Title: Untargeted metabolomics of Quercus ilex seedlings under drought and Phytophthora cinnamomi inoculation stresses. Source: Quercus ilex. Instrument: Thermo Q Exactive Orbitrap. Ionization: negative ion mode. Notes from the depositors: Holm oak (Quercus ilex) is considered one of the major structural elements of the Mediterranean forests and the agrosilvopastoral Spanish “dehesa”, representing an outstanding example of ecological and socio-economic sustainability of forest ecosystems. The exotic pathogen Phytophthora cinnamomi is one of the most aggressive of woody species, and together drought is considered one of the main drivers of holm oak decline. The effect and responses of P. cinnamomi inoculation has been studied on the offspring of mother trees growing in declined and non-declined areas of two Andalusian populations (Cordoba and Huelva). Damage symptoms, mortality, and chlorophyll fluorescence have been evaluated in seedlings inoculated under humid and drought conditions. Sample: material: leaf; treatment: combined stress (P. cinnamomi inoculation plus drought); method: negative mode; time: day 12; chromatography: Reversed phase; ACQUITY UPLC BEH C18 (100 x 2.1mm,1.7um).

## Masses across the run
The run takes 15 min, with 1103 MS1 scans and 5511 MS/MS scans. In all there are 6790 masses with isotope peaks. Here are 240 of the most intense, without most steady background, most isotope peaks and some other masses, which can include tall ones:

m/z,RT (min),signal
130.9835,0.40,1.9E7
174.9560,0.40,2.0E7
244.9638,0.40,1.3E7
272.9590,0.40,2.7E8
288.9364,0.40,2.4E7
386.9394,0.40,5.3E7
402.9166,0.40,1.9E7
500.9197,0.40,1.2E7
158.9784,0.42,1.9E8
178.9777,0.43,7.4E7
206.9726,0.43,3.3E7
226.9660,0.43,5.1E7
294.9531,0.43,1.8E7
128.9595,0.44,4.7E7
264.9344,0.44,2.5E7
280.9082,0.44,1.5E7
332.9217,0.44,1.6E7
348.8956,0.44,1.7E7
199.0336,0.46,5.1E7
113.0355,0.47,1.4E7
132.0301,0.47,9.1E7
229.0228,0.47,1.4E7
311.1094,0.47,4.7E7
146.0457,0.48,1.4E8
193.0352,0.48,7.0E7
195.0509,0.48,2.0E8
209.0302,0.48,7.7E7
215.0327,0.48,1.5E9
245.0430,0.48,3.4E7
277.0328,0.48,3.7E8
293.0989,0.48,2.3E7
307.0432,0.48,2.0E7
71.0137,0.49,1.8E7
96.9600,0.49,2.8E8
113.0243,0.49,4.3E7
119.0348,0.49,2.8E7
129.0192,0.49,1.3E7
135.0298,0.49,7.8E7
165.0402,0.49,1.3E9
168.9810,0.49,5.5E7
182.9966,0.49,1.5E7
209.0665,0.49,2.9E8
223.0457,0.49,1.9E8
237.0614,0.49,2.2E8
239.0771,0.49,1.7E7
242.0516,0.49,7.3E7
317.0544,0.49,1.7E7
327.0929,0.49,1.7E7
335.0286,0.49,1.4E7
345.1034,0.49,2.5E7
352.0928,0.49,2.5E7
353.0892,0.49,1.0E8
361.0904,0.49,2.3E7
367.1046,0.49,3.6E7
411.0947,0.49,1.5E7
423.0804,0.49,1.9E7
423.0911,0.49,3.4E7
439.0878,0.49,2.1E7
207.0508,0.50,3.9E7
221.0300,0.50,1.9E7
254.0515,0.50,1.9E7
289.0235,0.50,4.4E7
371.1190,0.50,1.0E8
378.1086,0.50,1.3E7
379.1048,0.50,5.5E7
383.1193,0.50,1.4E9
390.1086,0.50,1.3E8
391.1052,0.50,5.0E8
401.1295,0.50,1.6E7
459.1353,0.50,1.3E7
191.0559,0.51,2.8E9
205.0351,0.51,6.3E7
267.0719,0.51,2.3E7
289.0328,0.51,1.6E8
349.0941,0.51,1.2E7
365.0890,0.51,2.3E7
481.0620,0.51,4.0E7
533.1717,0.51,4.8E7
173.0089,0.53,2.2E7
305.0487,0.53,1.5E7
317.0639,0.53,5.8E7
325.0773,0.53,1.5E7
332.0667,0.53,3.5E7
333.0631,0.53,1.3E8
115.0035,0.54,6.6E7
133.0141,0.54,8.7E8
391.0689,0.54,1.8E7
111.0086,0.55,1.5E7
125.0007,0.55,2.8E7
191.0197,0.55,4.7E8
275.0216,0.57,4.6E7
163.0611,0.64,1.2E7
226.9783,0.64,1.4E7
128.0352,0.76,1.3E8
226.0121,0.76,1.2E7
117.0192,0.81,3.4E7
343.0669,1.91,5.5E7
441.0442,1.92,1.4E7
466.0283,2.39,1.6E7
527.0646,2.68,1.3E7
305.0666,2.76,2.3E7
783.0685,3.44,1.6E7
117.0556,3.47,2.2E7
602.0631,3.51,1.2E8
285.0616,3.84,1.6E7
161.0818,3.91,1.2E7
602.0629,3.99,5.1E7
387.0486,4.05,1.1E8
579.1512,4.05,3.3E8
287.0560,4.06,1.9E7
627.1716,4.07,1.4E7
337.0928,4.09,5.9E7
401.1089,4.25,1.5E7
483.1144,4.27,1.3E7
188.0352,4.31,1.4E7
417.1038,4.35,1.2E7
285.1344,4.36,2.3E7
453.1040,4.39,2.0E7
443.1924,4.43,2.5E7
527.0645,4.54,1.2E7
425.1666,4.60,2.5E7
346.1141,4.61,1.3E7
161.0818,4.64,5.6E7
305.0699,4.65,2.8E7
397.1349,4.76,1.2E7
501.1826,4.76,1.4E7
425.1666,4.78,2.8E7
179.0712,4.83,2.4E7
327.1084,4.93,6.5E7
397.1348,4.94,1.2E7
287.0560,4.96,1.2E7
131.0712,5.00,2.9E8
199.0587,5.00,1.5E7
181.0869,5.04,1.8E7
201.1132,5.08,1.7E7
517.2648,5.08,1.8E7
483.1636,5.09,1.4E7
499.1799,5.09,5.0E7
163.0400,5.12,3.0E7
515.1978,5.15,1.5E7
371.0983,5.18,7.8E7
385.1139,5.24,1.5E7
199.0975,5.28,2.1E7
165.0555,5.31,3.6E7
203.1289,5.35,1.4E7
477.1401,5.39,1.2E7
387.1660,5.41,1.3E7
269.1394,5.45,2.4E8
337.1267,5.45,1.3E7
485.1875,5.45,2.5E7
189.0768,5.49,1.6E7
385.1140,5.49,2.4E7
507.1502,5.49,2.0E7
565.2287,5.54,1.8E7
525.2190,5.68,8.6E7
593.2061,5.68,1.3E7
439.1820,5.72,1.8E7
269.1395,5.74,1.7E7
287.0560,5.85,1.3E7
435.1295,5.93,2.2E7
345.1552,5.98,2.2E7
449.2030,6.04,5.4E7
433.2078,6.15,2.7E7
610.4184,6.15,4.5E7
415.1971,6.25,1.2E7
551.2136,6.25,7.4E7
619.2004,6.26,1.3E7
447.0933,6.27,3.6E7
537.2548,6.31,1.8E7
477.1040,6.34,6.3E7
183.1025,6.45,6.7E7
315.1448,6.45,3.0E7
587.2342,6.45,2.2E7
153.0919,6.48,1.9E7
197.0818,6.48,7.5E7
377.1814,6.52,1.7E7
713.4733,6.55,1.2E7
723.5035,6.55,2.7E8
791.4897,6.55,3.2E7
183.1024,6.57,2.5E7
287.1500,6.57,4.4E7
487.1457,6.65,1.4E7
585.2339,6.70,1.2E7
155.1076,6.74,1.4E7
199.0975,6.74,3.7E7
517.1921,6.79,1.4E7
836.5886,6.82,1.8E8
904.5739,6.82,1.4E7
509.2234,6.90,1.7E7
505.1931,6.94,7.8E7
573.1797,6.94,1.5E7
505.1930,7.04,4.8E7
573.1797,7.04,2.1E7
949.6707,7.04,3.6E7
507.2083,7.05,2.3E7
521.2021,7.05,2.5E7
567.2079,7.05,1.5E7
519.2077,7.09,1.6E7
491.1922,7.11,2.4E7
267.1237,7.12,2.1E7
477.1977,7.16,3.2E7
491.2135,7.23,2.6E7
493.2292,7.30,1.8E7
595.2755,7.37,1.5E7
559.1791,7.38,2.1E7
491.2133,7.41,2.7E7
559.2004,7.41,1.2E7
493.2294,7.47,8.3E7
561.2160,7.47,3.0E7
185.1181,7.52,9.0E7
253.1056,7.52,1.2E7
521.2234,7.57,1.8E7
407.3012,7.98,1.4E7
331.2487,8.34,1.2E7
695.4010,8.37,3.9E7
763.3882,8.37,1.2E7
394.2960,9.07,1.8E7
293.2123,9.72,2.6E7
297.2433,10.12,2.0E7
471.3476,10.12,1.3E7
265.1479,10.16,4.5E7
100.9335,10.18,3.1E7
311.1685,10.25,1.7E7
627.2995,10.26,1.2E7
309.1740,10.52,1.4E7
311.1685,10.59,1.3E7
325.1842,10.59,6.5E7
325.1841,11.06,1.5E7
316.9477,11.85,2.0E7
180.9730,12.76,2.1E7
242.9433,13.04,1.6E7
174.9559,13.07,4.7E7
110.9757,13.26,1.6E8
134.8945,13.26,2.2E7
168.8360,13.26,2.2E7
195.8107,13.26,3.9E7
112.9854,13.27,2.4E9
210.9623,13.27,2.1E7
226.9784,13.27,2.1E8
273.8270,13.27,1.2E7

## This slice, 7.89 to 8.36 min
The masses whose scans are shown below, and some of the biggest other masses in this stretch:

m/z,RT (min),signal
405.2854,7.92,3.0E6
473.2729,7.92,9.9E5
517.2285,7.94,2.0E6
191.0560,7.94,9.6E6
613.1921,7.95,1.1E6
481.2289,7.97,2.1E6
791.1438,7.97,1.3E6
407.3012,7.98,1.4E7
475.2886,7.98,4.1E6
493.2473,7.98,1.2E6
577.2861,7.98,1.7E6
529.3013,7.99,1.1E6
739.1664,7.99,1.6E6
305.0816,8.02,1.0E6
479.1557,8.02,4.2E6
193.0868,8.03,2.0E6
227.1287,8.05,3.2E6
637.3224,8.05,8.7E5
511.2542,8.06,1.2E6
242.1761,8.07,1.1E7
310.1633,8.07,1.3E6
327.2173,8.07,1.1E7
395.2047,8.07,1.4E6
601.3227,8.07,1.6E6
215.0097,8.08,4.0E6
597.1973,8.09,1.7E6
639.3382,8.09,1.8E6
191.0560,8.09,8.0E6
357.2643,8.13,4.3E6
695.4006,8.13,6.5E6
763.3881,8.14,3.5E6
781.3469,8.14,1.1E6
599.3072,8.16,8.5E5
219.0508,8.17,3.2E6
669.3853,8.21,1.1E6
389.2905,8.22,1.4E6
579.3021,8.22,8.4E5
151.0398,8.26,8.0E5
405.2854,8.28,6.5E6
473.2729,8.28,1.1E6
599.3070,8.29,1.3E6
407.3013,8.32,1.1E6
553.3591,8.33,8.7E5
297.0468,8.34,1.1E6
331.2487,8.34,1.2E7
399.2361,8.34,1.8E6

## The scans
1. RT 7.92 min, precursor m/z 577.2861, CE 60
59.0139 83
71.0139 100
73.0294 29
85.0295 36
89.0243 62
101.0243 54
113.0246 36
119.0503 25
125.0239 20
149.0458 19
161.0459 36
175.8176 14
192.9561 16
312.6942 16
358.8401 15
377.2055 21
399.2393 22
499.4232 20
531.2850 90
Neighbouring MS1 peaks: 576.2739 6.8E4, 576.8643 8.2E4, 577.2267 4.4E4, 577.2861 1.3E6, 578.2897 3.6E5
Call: Composition C27H45O13-; not identified further. Confidence 1.00.
Peaks:
- 59.0139 C2H3O2-
- 71.0139 C3H3O2-
- 73.0294 C3H5O2-
- 85.0295 C4H5O2-
- 89.0243 C3H5O3-
- 101.0243 C4H5O3-
- 113.0246 C5H5O3-
- 119.0503 C8H7O-
- 125.0239 C6H5O3-
- 149.0458 C5H9O5-
- 161.0459 C6H9O5-
- 399.2393 C21H35O7-

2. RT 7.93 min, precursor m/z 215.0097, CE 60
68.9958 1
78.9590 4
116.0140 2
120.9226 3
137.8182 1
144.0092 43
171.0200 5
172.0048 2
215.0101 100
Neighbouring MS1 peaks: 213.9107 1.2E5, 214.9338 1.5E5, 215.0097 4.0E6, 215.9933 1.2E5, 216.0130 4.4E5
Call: Likely formula C10H4N2O4 ([M-H]-, ion C10H3N2O4-). Confidence 0.99.
Chance of each structure for C10H4N2O4 [M-H]-:
- pyrrolo[3,4-f]isoindole-1,3,5,7-tetrone, O=c1[nH]c(=O)c2cc3c(=O)[nH]c(=O)c3cc12 0.49
- pyrrolo[3,4-e]isoindole-1,3,6,8-tetrone, O=c1[nH]c(=O)c2c1ccc1c(=O)[nH]c(=O)c12 0.11
- 3,5-diiminofuro[3,4-f][2]benzofuran-1,7-dione, N=c1oc(=O)c2cc3c(=O)oc(=N)c3cc12 0.04
- not listed 0.36

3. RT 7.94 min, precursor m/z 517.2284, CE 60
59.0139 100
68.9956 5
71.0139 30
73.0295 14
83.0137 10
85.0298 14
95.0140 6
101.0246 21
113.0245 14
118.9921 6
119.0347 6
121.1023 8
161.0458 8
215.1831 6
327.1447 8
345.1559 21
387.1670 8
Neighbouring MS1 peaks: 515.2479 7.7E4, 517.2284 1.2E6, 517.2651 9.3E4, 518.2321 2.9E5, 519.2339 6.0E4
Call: Likely formula C24H38O12 ([M-H]-, ion C24H37O12-). Confidence 0.82.
Peaks:
- 59.0139 C2H3O2-
- 71.0139 C3H3O2-
- 73.0295 C3H5O2-
- 83.0137 C4H3O2-
- 85.0298 C4H5O2-
- 95.0140 C5H3O2-
- 101.0246 C4H5O3-
- 113.0245 C5H5O3-
- 119.0347 C4H7O4-
- 121.1023 C9H13-
- 161.0458 C6H9O5-
- 327.1447 C16H23O7-
- 345.1559 C16H25O8-
- 387.1670 C18H27O9-

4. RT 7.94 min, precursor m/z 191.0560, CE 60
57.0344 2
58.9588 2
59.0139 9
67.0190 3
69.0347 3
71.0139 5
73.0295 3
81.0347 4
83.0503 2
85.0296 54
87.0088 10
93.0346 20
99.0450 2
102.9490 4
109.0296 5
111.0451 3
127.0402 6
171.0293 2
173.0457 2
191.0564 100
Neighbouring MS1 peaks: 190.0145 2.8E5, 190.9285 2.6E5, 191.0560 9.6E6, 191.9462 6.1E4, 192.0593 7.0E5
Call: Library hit: Quinic acid; C7H12O6; [M-H]-; O=C(O)C1(O)CC(O)C(O)C(O)C1. Class: Organooxygen compounds.
Peaks:
- 57.0344 C3H5O-
- 59.0139 C2H3O2- acetate or sugar cross-ring ion
- 67.0190 C4H3O-
- 69.0347 C4H5O-
- 71.0139 C3H3O2-
- 73.0295 C3H5O2-
- 81.0347 C5H5O-
- 83.0503 C5H7O-
- 85.0296 C4H5O2-
- 87.0088 C3H3O3-
- 93.0346 C6H5O-
- 99.0450 C5H7O2-
- 109.0296 C6H5O2-
- 111.0451 C6H7O2-
- 127.0402 C6H7O3-
- 173.0457 C7H9O5-
- 191.0564 precursor

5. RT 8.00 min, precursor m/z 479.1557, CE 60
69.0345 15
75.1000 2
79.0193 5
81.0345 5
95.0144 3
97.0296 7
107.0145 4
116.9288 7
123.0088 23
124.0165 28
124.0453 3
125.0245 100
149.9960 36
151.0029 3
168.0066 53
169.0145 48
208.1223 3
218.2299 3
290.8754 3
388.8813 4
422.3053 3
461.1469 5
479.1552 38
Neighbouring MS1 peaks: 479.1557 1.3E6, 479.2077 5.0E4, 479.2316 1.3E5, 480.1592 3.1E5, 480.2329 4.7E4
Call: Likely formula C23H28O11 ([M-H]-, ion C23H27O11-). Confidence 0.98.
Peaks:
- 69.0345 C4H5O-
- 79.0193 C5H3O-
- 81.0345 C5H5O-
- 97.0296 C5H5O2-
- 124.0165 C6H4O3-•
- 125.0245 C6H5O3-
- 168.0066 C7H4O5-•
- 169.0145 C7H5O5-
- 461.1469 C23H25O10-
- 479.1552 precursor

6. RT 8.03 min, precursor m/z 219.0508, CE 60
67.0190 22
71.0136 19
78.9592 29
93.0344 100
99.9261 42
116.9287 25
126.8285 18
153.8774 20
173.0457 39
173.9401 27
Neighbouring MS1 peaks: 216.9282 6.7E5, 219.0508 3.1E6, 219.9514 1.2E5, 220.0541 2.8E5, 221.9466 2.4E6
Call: Composition C8H11O7-; not identified further. Confidence 0.99. Likely class: Organooxygen compounds.
Peaks:
- 67.0190 C4H3O-
- 71.0136 C3H3O2-
- 93.0344 C6H5O-
- 173.0457 C7H9O5-

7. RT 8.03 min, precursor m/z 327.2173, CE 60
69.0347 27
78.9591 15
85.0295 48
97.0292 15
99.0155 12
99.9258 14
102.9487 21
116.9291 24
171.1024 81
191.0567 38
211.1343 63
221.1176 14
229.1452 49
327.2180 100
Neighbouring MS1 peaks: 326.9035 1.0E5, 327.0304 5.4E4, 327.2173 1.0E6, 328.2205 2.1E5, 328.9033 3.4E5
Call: Tentatively the lipid FA 18:2;O3 (C18H32O5, [M-H]-). Confidence 0.51.
Peaks:
- 69.0347 C4H5O-
- 85.0295 C4H5O2-
- 97.0292 C5H5O2-
- 171.1024 C9H15O3-
- 211.1343 C12H19O3-
- 229.1452 C12H21O4-
- 327.2180 precursor

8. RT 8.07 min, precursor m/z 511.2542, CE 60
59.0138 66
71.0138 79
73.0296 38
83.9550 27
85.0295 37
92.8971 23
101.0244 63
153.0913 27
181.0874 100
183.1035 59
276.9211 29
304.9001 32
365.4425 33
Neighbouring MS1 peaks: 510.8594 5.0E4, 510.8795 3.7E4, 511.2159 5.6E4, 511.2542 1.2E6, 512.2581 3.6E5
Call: Best ion formula, uncertain: C26H39O10-. Confidence 0.79.
Peaks:
- 59.0138 C2H3O2-
- 71.0138 C3H3O2-
- 73.0296 C3H5O2-
- 85.0295 C4H5O2-
- 101.0244 C4H5O3-
- 153.0913 C9H13O2-
- 181.0874 C10H13O3-
- 183.1035 C10H15O3-

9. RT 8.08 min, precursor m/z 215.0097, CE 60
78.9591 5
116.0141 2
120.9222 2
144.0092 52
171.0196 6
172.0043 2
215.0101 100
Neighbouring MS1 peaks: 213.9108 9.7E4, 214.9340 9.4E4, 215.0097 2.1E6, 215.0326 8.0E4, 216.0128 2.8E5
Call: Likely formula C10H4N2O4 ([M-H]-, ion C10H3N2O4-). Confidence 0.99.
Chance of each structure for C10H4N2O4 [M-H]-:
- pyrrolo[3,4-f]isoindole-1,3,5,7-tetrone, O=c1[nH]c(=O)c2cc3c(=O)[nH]c(=O)c3cc12 0.49
- pyrrolo[3,4-e]isoindole-1,3,6,8-tetrone, O=c1[nH]c(=O)c2c1ccc1c(=O)[nH]c(=O)c12 0.11
- 3,5-diiminofuro[3,4-f][2]benzofuran-1,7-dione, N=c1oc(=O)c2cc3c(=O)oc(=N)c3cc12 0.04
- not listed 0.36

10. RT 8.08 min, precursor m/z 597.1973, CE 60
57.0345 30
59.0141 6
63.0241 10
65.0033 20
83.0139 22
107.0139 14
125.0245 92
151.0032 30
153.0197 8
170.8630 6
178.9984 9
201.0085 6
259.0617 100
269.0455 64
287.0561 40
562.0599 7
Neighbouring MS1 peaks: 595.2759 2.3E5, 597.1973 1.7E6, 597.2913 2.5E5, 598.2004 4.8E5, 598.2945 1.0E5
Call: Best formula C31H34O12 as [M-H]-; not identified further.
Peaks:
- 57.0345 C3H5O-
- 59.0141 C2H3O2-
- 63.0241 C5H3-
- 65.0033 C4HO-
- 83.0139 C4H3O2-
- 125.0245 C6H5O3-
- 153.0197 C7H5O4-
- 259.0617 C14H11O5-
- 269.0455 C15H9O5-
- 287.0561 C15H11O6-

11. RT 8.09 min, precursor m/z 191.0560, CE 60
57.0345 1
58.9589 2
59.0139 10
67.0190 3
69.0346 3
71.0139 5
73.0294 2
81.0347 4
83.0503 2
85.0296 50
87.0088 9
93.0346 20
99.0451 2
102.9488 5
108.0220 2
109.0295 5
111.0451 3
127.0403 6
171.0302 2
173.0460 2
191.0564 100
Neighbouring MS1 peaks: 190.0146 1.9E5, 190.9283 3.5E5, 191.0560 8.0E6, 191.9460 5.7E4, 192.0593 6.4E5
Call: [M-H]-, C7H12O6, O=C(O)C1(O)CC(O)C(O)C(O)C1, Quinic acid [level 2]. (Organic oxygen compounds / Organooxygen compounds).
Peaks:
- 57.0345 C3H5O-
- 59.0139 C2H3O2- acetate or sugar cross-ring ion
- 67.0190 C4H3O-
- 69.0346 C4H5O-
- 71.0139 C3H3O2-
- 73.0294 C3H5O2-
- 81.0347 C5H5O-
- 83.0503 C5H7O-
- 85.0296 C4H5O2-
- 87.0088 C3H3O3-
- 93.0346 C6H5O-
- 99.0451 C5H7O2-
- 109.0295 C6H5O2-
- 111.0451 C6H7O2-
- 127.0403 C6H7O3-
- 173.0460 C7H9O5-
- 191.0564 precursor

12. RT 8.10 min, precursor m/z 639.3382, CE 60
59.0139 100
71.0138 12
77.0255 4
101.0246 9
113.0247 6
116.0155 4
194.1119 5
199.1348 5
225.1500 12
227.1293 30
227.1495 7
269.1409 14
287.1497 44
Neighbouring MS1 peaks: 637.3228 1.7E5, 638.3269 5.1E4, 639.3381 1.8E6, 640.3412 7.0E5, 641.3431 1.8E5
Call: Best ion formula, uncertain: C33H51O12-. Confidence 0.73.
Peaks:
- 59.0139 C2H3O2-
- 71.0138 C3H3O2-
- 77.0255 C2H5O3-
- 101.0246 C4H5O3-
- 113.0247 C5H5O3-
- 199.1348 C11H19O3-
- 225.1500 C13H21O3-
- 227.1293 C12H19O4-
- 287.1497 C14H23O6-

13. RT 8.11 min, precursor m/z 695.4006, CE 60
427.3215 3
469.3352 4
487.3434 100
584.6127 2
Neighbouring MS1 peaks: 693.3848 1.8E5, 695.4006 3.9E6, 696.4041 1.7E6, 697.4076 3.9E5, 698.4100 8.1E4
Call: Likely formula C36H58O10 ([M+HCOO]-, ion C37H59O12-). Confidence 0.98.
Peaks:
- 487.3434 C30H47O5-
Chance of each structure for C36H58O10 [M+HCOO]-:
- Pedunculoside, CC1CCC2(C(=O)OC3OC(CO)C(O)C(O)C3O)CCC3(C)C(=CCC4C5(C)CCC(O)C(C)(CO)C5CCC43C)C2C1(C)O 0.19
- Rosamultin, CC1CCC2(C(=O)OC3OC(CO)C(O)C(O)C3O)CCC3(C)C(=CCC4C5(C)CC(O)C(O)C(C)(C)C5CCC43C)C2C1(C)O 0.09
- not listed 0.72

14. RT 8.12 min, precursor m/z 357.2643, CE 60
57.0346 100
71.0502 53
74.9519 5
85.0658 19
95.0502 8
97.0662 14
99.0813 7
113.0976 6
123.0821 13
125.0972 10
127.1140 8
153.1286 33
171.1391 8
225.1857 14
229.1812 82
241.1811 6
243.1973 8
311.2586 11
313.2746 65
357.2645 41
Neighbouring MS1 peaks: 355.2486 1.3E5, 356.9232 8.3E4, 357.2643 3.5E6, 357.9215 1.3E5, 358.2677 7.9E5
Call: Composition C20H37O5-; not identified further. Confidence 0.98.
Peaks:
- 57.0346 C3H5O-
- 71.0502 C4H7O-
- 85.0658 C5H9O-
- 95.0502 C6H7O-
- 97.0662 C6H9O-
- 99.0813 C6H11O-
- 113.0976 C7H13O-
- 123.0821 C8H11O-
- 125.0972 C8H13O-
- 153.1286 C10H17O-
- 171.1391 C10H19O2-
- 225.1857 C14H25O2-
- 229.1812 C13H25O3-
- 241.1811 C14H25O3-
- 243.1973 C14H27O3-
- 311.2586 C19H35O3-
- 313.2746 C19H37O3-
- 357.2645 precursor

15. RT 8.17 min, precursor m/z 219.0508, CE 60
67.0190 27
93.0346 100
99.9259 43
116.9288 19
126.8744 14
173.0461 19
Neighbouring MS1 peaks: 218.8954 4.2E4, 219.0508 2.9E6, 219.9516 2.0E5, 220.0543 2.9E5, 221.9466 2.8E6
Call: Composition C8H11O7-; not identified further. Confidence 1.00.
Peaks:
- 67.0190 C4H3O-
- 93.0346 C6H5O-
- 173.0461 C7H9O5-

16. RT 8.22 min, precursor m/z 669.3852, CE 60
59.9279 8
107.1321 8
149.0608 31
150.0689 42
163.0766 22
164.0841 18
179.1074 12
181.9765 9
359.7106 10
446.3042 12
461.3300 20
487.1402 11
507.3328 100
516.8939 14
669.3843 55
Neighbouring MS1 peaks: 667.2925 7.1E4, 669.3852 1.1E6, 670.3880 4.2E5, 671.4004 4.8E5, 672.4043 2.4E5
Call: Best ion formula, uncertain: C35H57O12-. Confidence 0.88.
Peaks:
- 149.0608 C9H9O2-
- 150.0689 C9H10O2-•
- 163.0766 C10H11O2-
- 164.0841 C10H12O2-•
- 179.1074 C11H15O2-
- 446.3042 C27H42O5-•
- 507.3328 C29H47O7-
- 669.3843 precursor

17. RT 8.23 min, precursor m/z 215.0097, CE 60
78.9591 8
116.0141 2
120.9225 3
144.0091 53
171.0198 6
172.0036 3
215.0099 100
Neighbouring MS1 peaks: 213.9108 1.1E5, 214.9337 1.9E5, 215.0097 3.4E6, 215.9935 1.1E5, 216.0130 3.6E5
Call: Likely formula C10H4N2O4 ([M-H]-, ion C10H3N2O4-). Confidence 0.99.
Chance of each structure for C10H4N2O4 [M-H]-:
- pyrrolo[3,4-f]isoindole-1,3,5,7-tetrone, O=c1[nH]c(=O)c2cc3c(=O)[nH]c(=O)c3cc12 0.49
- pyrrolo[3,4-e]isoindole-1,3,6,8-tetrone, O=c1[nH]c(=O)c2c1ccc1c(=O)[nH]c(=O)c12 0.11
- 3,5-diiminofuro[3,4-f][2]benzofuran-1,7-dione, N=c1oc(=O)c2cc3c(=O)oc(=N)c3cc12 0.04
- not listed 0.36

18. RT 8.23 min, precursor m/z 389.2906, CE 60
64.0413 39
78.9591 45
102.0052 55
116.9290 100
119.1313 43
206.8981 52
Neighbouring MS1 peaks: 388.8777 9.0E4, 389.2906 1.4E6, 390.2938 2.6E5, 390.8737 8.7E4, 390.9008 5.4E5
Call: Best ion formula, uncertain: C21H41O6-. Another ion of the same compound would help confirm this. Some main peaks are unassigned, so the spectrum may be mixed.

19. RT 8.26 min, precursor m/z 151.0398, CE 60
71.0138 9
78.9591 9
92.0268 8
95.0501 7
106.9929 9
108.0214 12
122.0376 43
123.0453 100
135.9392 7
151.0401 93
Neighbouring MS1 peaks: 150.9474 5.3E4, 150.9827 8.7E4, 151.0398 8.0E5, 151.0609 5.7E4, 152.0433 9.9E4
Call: Composition C8H7O3-; not identified further. Confidence 1.00.
Peaks:
- 71.0138 C3H3O2-
- 95.0501 C6H7O-
- 108.0214 C6H4O2-•
- 122.0376 C7H6O2-•
- 123.0453 C7H7O2-
- 151.0401 precursor

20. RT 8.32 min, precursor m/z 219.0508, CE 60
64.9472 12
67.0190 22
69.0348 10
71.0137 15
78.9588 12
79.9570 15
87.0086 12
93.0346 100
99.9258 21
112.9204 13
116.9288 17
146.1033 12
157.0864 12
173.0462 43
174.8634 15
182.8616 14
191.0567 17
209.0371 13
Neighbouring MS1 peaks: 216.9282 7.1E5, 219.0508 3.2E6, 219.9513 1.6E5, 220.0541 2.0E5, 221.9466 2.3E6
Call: Composition C8H11O7-; not identified further. Confidence 0.99. Likely class: Organooxygen compounds.
Peaks:
- 67.0190 C4H3O-
- 69.0348 C4H5O-
- 71.0137 C3H3O2-
- 87.0086 C3H3O3-
- 93.0346 C6H5O-
- 173.0462 C7H9O5-
- 191.0567 C7H11O6-

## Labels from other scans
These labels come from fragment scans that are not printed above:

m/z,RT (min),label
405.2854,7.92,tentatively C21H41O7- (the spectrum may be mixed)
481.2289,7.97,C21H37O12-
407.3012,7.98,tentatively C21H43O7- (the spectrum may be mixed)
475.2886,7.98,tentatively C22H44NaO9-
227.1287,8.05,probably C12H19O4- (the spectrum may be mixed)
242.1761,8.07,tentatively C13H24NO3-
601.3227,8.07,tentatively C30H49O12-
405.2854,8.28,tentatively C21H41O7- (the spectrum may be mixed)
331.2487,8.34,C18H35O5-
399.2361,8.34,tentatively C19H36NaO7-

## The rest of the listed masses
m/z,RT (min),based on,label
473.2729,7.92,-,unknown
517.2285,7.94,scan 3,probably C24H38O12 [M-H]-
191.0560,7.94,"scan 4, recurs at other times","putatively Quinic acid, C7H12O6 [M-H]- (perhaps background, or a peak's tail)"
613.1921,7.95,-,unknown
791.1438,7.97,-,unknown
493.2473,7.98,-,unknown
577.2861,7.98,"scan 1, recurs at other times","C27H45O13- (perhaps background, or a peak's tail)"
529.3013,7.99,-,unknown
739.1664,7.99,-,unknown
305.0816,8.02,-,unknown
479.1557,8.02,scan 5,probably C23H28O11 [M-H]-
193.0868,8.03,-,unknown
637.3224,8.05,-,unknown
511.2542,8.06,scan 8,tentatively C26H39O10-
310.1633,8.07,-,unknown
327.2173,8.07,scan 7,"tentatively FA 18:2;O3, C18H32O5 [M-H]-"
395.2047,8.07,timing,probably [M-H+HCOONa]- of the molecule that gives 327.2173 (tentatively FA 18:2;O3)
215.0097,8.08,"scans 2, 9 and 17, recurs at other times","probably C10H4N2O4 [M-H]- (perhaps background, or a peak's tail)"
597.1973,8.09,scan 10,probably C31H34O12 [M-H]-
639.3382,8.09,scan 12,tentatively C33H51O12-
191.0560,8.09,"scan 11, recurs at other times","putatively Quinic acid, C7H12O6 [M-H]- (perhaps background, or a peak's tail)"
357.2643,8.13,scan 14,C20H37O5-
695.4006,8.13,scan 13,probably C36H58O10 [M+HCOO]-
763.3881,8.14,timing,probably [M+HCOO+HCOONa]- of the molecule that gives 695.4006 (C36H58O10)
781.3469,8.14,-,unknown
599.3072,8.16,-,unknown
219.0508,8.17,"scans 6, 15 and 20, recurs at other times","C8H11O7- (perhaps background, or a peak's tail)"
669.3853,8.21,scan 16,tentatively C35H57O12-
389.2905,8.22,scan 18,tentatively C21H41O6- (the spectrum may be mixed)
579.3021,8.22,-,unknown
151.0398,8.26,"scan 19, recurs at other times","C8H7O3- (perhaps background, or a peak's tail)"
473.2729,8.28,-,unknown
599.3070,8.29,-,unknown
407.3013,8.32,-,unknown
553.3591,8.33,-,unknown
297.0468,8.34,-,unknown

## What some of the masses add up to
- At 8.07 min, 2 masses probably come from one molecule, tentatively FA 18:2;O3 (C18H32O5): 327.2173 [M-H]- and 395.2047 [M-H+HCOONa]-.
- At 8.13 min, 2 masses probably come from one molecule, C36H58O10: 695.4006 [M+HCOO]- and 763.3881 [M+HCOO+HCOONa]-.